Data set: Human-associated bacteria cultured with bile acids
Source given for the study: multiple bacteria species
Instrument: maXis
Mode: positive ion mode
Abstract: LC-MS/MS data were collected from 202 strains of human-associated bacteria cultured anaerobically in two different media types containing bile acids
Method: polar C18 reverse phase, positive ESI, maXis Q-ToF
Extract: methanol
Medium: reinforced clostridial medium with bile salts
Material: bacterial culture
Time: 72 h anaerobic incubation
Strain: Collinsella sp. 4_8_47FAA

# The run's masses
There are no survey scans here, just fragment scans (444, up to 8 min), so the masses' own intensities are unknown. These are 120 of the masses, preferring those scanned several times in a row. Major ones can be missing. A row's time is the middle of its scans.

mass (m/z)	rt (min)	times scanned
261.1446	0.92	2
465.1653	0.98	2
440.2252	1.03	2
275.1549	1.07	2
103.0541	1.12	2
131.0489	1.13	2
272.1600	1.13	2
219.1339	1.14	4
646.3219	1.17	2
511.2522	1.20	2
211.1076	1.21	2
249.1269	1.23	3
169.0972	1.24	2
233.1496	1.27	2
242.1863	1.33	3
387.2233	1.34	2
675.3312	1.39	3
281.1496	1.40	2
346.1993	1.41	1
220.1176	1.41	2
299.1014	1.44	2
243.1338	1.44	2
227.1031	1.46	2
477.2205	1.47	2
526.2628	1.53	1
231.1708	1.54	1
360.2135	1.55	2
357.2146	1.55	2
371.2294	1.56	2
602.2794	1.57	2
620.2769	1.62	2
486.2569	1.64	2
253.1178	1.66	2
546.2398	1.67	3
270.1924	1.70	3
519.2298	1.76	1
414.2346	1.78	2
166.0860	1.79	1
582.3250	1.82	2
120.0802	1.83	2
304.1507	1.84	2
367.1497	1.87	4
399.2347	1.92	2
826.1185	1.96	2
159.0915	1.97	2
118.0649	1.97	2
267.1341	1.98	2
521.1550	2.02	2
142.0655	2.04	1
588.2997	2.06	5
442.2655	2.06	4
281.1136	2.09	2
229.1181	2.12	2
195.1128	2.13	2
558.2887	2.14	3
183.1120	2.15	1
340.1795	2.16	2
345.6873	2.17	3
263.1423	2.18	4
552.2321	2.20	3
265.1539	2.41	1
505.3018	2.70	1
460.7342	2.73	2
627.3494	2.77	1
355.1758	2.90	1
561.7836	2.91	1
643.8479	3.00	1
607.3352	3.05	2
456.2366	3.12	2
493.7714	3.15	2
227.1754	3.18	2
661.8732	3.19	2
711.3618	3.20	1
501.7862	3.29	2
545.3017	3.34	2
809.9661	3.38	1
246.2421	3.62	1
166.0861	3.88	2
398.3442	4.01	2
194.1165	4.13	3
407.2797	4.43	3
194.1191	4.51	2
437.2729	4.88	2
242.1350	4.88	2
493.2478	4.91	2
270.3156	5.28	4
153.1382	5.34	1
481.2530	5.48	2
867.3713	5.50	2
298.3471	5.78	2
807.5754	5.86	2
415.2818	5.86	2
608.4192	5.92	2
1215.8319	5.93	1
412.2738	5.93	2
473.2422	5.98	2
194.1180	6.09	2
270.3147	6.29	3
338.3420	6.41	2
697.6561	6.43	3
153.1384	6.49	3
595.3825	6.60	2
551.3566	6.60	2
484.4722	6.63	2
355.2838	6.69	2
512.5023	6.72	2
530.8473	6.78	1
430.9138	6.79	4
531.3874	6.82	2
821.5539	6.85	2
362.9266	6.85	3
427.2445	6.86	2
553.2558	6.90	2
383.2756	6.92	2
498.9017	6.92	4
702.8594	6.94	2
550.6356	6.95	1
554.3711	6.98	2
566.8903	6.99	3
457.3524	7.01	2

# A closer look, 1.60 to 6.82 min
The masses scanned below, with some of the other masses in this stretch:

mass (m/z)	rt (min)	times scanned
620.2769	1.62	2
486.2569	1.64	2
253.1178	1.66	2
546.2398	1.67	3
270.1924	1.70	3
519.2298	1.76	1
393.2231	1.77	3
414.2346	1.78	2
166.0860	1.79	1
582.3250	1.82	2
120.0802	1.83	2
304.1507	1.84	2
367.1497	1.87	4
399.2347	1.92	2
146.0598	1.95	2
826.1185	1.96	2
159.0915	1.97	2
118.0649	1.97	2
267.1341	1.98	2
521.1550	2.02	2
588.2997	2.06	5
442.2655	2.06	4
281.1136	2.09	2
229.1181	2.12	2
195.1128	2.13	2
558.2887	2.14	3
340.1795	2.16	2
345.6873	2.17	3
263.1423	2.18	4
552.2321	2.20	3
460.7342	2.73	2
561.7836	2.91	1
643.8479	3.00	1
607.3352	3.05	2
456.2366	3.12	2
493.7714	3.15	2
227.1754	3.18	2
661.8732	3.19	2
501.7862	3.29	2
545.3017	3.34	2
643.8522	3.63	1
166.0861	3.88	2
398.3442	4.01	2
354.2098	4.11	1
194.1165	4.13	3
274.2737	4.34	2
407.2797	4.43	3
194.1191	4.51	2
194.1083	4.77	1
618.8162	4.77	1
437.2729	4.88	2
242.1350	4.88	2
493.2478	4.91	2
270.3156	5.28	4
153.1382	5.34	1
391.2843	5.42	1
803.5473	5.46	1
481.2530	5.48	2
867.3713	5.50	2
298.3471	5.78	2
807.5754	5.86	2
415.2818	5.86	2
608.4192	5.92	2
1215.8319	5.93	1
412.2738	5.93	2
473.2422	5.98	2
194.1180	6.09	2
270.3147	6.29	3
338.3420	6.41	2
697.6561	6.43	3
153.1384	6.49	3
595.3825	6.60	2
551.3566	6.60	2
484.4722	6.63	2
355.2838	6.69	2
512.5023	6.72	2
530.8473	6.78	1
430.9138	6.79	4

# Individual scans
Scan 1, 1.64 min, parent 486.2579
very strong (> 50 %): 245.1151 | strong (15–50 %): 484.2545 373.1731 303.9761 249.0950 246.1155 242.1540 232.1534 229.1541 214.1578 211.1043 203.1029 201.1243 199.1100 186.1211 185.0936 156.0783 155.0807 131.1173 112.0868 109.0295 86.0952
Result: Ion formula probably C21H36N5O8+. This scan alone may not settle the call.

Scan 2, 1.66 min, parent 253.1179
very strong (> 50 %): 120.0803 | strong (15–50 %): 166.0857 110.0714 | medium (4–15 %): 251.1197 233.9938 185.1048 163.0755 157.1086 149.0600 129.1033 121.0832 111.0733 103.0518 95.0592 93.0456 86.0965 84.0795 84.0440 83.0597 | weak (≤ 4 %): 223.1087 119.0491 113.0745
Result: C12H17N2O4+; most likely C12H16N2O4 as [M+H]+. No structure assigned. Likely class: Carboxylic acids and derivatives.

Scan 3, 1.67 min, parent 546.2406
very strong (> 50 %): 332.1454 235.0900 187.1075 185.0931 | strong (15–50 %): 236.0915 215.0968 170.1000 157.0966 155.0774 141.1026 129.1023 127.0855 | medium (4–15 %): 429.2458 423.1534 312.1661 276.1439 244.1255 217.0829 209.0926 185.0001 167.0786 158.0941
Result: Ion formula probably C22H36N5O11+.

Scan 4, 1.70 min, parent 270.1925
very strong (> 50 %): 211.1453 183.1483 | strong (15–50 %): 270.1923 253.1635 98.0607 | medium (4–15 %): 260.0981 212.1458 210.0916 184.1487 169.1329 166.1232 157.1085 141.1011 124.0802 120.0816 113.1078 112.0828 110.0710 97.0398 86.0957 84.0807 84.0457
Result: [M+H]+ of C12H23N5O2; a weak lead is cyclo(L-Leu-Arg), CC(C)CC1NC(=O)C(CCCNC(=N)N)NC1=O or something close to it. Likely class: Carboxylic acids and derivatives.

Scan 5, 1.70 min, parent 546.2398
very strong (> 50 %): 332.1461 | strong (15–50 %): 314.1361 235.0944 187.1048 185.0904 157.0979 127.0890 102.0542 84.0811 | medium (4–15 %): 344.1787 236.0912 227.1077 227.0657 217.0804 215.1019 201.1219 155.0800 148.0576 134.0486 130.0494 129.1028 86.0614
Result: Ion formula probably C22H36N5O11+. This scan alone may not settle the call.

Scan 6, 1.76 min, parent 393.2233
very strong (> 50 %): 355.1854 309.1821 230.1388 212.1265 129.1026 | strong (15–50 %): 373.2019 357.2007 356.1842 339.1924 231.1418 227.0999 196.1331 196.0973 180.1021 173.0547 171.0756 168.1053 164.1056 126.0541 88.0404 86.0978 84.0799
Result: Precursor loses 2 H2O to 357.2007, 3 H2O to 339.1924. Ion formula probably C17H33N2O8+. This scan alone may not settle the call.

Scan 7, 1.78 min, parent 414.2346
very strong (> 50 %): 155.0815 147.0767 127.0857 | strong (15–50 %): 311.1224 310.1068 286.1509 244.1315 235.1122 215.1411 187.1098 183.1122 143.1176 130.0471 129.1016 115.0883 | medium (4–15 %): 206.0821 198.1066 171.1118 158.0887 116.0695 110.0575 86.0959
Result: Ion formula probably C18H32N5O6+.
Candidates for C18H31N5O6 [M+H]+, with the chance of each:
0.14 CC(C)CC(NC(=O)CNC(=O)C1CCCN1)C(=O)NC(CCC(N)=O)C(=O)O
0.86 other

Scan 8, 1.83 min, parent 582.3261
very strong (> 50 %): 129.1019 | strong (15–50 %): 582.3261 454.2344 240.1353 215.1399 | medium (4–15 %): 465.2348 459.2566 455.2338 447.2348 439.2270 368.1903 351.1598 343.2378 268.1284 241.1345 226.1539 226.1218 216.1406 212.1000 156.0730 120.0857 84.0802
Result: C26H44N7O8+; most likely C26H43N7O8 as [M+H]+. No structure assigned.
Candidates for C26H43N7O8 [M+H]+, with the chance of each:
0.14 CC(C)C(NC(=O)C1CCCN1C(=O)C(CCCCN)NC(=O)C(CCC(N)=O)NC(=O)C1CCC(=O)N1)C(=O)O (in silico)
0.86 other

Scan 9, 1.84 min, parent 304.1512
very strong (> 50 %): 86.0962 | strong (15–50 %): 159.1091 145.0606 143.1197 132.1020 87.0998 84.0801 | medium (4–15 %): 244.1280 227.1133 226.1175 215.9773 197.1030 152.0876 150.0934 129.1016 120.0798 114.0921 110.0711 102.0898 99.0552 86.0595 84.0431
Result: The ion is C12H22N3O6+. This scan alone may not settle the call.
Candidates for C12H21N3O6 [M+H]+, with the chance of each:
0.12 Asp-Gly-Leu, CC(C)CC(NC(=O)CNC(=O)C(N)CC(=O)O)C(=O)O
0.11 Gly-Asp-Leu, CC(C)CC(NC(=O)C(CC(=O)O)NC(=O)CN)C(=O)O
0.07 Asp-Gly-Ile, CCC(C)C(NC(=O)CNC(=O)C(N)CC(=O)O)C(=O)O
0.05 Gly-Asp-Ile, CCC(C)C(NC(=O)C(CC(=O)O)NC(=O)CN)C(=O)O
0.04 Leu-Gly-Asp, CC(C)CC(N)C(=O)NCC(=O)NC(CC(=O)O)C(=O)O
0.61 other

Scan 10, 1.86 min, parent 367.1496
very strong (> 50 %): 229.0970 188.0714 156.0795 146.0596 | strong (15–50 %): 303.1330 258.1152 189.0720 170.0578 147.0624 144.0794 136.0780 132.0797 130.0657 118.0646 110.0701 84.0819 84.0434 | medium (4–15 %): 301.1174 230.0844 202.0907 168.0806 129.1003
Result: Precursor loses CH2O2 + H2O to 303.1330. [M+H]+ of C17H22N2O7; a weak lead is 1-beta-D-Glucopyranosyl-L-tryptophan, NC(Cc1cn(C2OC(CO)C(O)C(O)C2O)c2ccccc12)C(=O)O or something close to it.
Candidates for C17H22N2O7 [M+H]+, with the chance of each:
0.13 1-beta-D-Glucopyranosyl-L-tryptophan, NC(Cc1cn(C2OC(CO)C(O)C(O)C2O)c2ccccc12)C(=O)O
0.87 other

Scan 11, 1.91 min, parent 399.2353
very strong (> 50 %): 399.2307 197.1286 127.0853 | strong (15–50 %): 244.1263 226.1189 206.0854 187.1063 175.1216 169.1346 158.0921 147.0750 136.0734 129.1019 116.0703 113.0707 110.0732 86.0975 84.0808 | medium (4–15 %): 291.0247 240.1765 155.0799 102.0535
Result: By mass alone: 158.0921 C6H12N3O2+, 116.0703 C5H10NO2+, 113.0707 C5H9N2O+, 84.0808 C5H10N+. Commonly read as 84.0808 (lysine or pipecolate immonium), though other structures fit.

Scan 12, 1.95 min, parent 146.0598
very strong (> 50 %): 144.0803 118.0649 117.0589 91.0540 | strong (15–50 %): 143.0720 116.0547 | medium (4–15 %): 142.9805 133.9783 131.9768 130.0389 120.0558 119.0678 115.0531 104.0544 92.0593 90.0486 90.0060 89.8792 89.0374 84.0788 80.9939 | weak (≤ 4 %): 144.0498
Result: Precursor loses CO to 118.0649. The ion is C9H8NO+. This scan alone may not settle the call.

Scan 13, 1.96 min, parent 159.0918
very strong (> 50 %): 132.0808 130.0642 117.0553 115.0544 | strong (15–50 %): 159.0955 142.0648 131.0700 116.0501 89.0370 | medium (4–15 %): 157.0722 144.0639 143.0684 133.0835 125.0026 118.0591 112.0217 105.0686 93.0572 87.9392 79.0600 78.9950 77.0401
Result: Precursor loses NH3 to 142.0648, HCN to 132.0808. C10H11N2+; most likely C10H10N2 as [M+H]+. No structure assigned. Likely class: Indoles and derivatives. This scan alone may not settle the call.
Candidates for C10H10N2 [M+H]+, with the chance of each:
0.35 1,2,3,4-tetrahydropyrrolo[2,3-b]indole, c1ccc2c3c([nH]c2c1)NCC3
0.13 3-(aziridin-2-yl)-1H-indole, c1ccc2c(C3CN3)c[nH]c2c1
0.07 2-(1H-indol-3-yl)ethanimine, N=CCc1c[nH]c2ccccc12
0.45 other

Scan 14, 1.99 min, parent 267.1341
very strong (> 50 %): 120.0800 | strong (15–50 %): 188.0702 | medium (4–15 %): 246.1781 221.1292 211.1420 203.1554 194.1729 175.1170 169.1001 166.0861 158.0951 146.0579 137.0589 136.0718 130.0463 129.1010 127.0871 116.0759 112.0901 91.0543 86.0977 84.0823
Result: C13H19N2O4+; most likely C13H18N2O4 as [M+H]+. No structure assigned. Likely class: Carboxylic acids and derivatives.

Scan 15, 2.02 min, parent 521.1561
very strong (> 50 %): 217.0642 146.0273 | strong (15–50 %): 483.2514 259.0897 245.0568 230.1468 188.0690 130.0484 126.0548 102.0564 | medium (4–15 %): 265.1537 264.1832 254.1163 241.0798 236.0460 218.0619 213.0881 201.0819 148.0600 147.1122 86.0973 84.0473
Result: By mass alone: 147.1122 C6H15N2O2+, 86.0973 C5H12N+.

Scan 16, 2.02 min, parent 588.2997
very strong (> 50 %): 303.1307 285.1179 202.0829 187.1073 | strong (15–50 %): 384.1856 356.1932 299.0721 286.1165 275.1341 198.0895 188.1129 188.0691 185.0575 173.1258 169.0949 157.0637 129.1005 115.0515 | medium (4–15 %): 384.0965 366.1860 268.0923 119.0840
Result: Ion formula probably C24H42N7O10+. This scan alone may not settle the call.

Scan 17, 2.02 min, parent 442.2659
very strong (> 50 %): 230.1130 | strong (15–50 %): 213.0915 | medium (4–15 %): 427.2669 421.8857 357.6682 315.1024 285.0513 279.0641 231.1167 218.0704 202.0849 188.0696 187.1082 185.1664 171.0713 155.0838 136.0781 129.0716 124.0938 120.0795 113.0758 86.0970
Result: Ion formula probably C20H36N5O6+.
Candidates for C20H35N5O6 [M+H]+, with the chance of each:
0.04 CCC(C)C(NC(=O)C(N)C(C)C)C(=O)N1CCCC1C(=O)NC(CC(N)=O)C(=O)O (in silico)
0.03 CC(C)CC(NC(=O)C(N)C(C)C)C(=O)N1CCCC1C(=O)NC(CC(N)=O)C(=O)O (in silico)
0.03 CCC(C)C(N)C(=O)NC(C(=O)N1CCCC1C(=O)NC(CC(N)=O)C(=O)O)C(C)C (in silico)
0.90 other

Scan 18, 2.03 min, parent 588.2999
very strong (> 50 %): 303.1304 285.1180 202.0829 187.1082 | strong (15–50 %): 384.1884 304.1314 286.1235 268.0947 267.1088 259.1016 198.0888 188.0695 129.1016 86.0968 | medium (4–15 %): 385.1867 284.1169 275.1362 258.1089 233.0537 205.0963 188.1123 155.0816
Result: Ion formula probably C24H42N7O10+. This scan alone may not settle the call.

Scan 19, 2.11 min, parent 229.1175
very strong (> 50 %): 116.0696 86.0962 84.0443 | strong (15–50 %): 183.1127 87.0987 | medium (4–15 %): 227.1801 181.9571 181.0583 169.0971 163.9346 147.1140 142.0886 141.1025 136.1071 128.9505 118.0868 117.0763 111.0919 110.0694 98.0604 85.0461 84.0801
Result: Precursor loses CH2O2 to 183.1127. C10H17N2O4+; most likely C10H16N2O4 as [M+H]+. No structure assigned. Likely class: Carboxylic acids and derivatives.

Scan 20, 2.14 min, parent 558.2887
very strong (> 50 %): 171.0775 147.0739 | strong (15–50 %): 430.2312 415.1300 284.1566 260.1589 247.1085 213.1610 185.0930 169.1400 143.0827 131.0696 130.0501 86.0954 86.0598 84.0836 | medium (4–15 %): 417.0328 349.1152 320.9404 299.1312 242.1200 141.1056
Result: C23H40N7O9+; most likely C23H39N7O9 as [M+H]+. No structure assigned. This scan alone may not settle the call.

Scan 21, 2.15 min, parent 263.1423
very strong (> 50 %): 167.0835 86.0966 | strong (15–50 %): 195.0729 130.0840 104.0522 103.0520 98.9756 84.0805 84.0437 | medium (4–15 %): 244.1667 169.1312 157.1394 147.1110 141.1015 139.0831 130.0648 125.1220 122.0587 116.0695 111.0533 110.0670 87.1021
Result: C11H23N2O3S+; most likely C11H22N2O3S as [M+H]+. No structure assigned.

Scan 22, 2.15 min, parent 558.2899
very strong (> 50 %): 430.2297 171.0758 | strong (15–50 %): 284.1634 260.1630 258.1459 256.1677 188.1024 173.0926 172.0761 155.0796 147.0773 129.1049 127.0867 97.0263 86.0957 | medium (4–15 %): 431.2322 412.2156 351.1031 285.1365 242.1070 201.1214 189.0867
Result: C23H40N7O9+; most likely C23H39N7O9 as [M+H]+. No structure assigned. This scan alone may not settle the call.

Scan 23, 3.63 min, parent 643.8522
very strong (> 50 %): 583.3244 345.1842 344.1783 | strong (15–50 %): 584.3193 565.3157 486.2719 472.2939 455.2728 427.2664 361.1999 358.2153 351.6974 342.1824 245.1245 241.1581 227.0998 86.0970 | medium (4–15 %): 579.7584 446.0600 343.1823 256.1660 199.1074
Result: By mass alone: 86.0970 C5H12N+. Commonly read as 86.0970 (leucine or isoleucine immonium), though other structures fit.

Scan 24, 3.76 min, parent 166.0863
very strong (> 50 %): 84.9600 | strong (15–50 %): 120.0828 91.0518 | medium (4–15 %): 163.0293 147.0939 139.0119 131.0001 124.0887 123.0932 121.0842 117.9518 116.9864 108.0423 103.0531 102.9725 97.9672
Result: Ion formula probably C9H12NO2+. This scan alone may not settle the call. Much of the strong signal is not assigned to this ion.

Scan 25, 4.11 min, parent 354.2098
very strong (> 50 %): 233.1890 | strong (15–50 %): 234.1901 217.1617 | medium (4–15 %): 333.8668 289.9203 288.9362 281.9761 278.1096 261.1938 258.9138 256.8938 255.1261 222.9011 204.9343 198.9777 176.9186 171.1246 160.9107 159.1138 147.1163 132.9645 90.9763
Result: Ion formula probably C19H32NO3S+.

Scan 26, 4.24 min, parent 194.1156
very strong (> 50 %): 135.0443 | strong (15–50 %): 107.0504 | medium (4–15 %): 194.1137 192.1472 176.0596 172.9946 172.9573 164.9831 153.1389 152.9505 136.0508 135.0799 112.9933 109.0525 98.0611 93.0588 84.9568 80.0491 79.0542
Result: By mass alone: 80.0491 C5H6N+, 79.0542 C6H7+.

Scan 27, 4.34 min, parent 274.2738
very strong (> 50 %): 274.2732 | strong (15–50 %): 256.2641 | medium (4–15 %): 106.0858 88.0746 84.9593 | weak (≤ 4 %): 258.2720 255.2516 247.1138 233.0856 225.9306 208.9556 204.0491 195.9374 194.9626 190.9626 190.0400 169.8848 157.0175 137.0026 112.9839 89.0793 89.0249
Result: Precursor loses H2O to 256.2641. The ion is C16H36NO2+.

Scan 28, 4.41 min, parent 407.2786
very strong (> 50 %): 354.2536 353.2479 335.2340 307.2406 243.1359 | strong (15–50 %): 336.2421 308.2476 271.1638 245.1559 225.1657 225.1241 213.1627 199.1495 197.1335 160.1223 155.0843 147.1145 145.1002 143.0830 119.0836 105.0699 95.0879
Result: Precursor loses 3 H2O to 353.2479. By mass alone: 105.0699 C8H9+.

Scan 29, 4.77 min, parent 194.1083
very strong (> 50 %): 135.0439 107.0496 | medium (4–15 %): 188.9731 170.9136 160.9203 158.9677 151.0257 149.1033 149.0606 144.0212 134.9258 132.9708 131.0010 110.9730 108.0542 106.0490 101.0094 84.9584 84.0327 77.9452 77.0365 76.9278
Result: Not annotated.

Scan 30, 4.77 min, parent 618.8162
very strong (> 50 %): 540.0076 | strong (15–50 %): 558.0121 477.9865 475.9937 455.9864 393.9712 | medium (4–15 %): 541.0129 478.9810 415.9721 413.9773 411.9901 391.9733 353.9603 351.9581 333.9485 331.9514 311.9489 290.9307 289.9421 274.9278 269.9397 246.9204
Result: Likely inorganic or metal-containing ion.

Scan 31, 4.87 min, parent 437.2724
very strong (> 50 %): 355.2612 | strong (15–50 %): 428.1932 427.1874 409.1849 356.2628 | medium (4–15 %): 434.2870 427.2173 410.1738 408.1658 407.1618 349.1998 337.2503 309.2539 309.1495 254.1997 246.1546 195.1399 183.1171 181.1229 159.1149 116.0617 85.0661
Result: Ion formula probably C25H41O4S+. This scan alone may not settle the call. Much of the strong signal is not assigned to this ion.

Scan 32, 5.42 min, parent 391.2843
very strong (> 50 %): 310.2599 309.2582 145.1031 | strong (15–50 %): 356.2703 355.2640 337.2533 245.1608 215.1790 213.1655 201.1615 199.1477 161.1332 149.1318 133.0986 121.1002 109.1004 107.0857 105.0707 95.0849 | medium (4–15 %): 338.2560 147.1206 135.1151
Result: Putatively 12-Ketolithocholic acid (C24H38O4, [M+H]+): CC(CCC(=O)O)C1CCC2C3CCC4CC(O)CCC4(C)C3CC(=O)C12C. (Lipids and lipid-like molecules / Steroids and steroid derivatives)

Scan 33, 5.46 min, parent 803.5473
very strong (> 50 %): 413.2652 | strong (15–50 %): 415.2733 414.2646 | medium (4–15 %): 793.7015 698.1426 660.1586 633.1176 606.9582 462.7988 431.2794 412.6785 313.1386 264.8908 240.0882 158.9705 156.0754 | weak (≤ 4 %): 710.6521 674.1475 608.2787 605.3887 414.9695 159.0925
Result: Comes out with scan 32, and together they fit one molecule, C24H38O4, as [M+H]+ there and [2M+Na]+ here. Going by this scan only: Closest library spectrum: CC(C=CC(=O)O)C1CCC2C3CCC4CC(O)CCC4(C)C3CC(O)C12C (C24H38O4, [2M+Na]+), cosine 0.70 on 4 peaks; too weak to name it.

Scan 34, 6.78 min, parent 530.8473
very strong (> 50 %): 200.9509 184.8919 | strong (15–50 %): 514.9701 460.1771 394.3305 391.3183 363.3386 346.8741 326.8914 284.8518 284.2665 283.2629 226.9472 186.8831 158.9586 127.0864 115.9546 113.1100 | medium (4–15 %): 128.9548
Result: Likely inorganic or metal-containing ion.

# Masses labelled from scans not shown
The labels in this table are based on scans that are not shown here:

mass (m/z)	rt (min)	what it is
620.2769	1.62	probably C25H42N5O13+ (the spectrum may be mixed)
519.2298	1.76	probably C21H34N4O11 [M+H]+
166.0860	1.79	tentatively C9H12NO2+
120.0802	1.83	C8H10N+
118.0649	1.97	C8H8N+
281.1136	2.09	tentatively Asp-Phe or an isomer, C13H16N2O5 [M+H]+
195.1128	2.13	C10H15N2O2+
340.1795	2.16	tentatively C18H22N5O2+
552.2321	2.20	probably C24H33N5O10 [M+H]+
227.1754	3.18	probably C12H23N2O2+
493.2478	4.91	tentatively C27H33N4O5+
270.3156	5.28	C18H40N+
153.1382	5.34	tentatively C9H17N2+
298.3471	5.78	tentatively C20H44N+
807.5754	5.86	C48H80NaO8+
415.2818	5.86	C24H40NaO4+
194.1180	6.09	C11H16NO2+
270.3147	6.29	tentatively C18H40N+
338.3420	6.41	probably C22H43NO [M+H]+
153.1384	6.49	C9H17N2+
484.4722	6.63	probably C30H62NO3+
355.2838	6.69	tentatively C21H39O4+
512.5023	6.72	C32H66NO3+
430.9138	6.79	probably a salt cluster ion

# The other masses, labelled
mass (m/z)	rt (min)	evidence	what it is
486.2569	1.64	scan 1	tentatively C21H36N5O8+
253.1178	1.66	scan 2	probably C12H16N2O4 [M+H]+
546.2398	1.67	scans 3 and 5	tentatively C22H36N5O11+
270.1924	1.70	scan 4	tentatively cyclo(L-Leu-Arg) or an isomer, C12H23N5O2 [M+H]+
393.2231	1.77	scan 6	tentatively C17H33N2O8+
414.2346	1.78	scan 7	tentatively C18H32N5O6+
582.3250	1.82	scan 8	probably C26H43N7O8 [M+H]+
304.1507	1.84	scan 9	probably C12H22N3O6+
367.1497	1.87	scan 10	tentatively 1-beta-D-Glucopyranosyl-L-tryptophan or an isomer, C17H22N2O7 [M+H]+
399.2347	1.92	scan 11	unlabelled
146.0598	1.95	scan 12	probably C9H8NO+
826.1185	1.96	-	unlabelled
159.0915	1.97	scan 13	probably C10H10N2 [M+H]+
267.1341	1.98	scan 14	probably C13H18N2O4 [M+H]+
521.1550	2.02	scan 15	unlabelled
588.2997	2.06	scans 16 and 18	tentatively C24H42N7O10+
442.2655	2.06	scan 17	tentatively C20H36N5O6+
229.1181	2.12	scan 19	probably C10H16N2O4 [M+H]+
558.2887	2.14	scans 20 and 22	probably C23H39N7O9 [M+H]+
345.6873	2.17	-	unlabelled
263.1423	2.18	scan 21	probably C11H22N2O3S [M+H]+
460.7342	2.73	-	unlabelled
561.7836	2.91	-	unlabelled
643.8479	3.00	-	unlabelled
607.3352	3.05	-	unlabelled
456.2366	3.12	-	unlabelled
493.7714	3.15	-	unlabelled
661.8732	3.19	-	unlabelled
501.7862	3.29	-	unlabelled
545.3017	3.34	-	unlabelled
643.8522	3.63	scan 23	unlabelled
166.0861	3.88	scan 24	tentatively C9H12NO2+ (the spectrum may be mixed)
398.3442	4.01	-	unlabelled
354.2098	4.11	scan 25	tentatively C19H32NO3S+
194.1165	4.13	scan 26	unlabelled
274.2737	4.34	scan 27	probably C16H36NO2+
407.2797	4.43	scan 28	unlabelled
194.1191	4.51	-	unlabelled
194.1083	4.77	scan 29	unlabelled
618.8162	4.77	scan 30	probably an inorganic or metal-containing ion
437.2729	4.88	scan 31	tentatively C25H41O4S+ (the spectrum may be mixed)
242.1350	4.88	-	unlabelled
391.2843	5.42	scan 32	putatively 12-Ketolithocholic acid, C24H38O4 [M+H]+
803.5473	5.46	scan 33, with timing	probably [2M+Na]+ of the molecule that gives 391.2843 (putatively 12-Ketolithocholic acid)
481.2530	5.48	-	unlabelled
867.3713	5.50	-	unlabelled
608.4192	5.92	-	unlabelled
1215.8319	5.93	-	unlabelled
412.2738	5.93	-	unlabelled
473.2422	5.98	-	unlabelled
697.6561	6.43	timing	probably [2M+Na]+ of the molecule that gives 338.3420 (C22H43NO)
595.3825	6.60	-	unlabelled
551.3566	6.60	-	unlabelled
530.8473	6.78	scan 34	probably an inorganic or metal-containing ion

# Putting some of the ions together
- At 5.42 min, 2 masses probably come from one molecule, putatively 12-Ketolithocholic acid (C24H38O4): 391.2843 [M+H]+ and 803.5473 [2M+Na]+.
- At 6.41 min, 2 masses probably come from one molecule, C22H43NO: 338.3420 [M+H]+ and 697.6561 [2M+Na]+.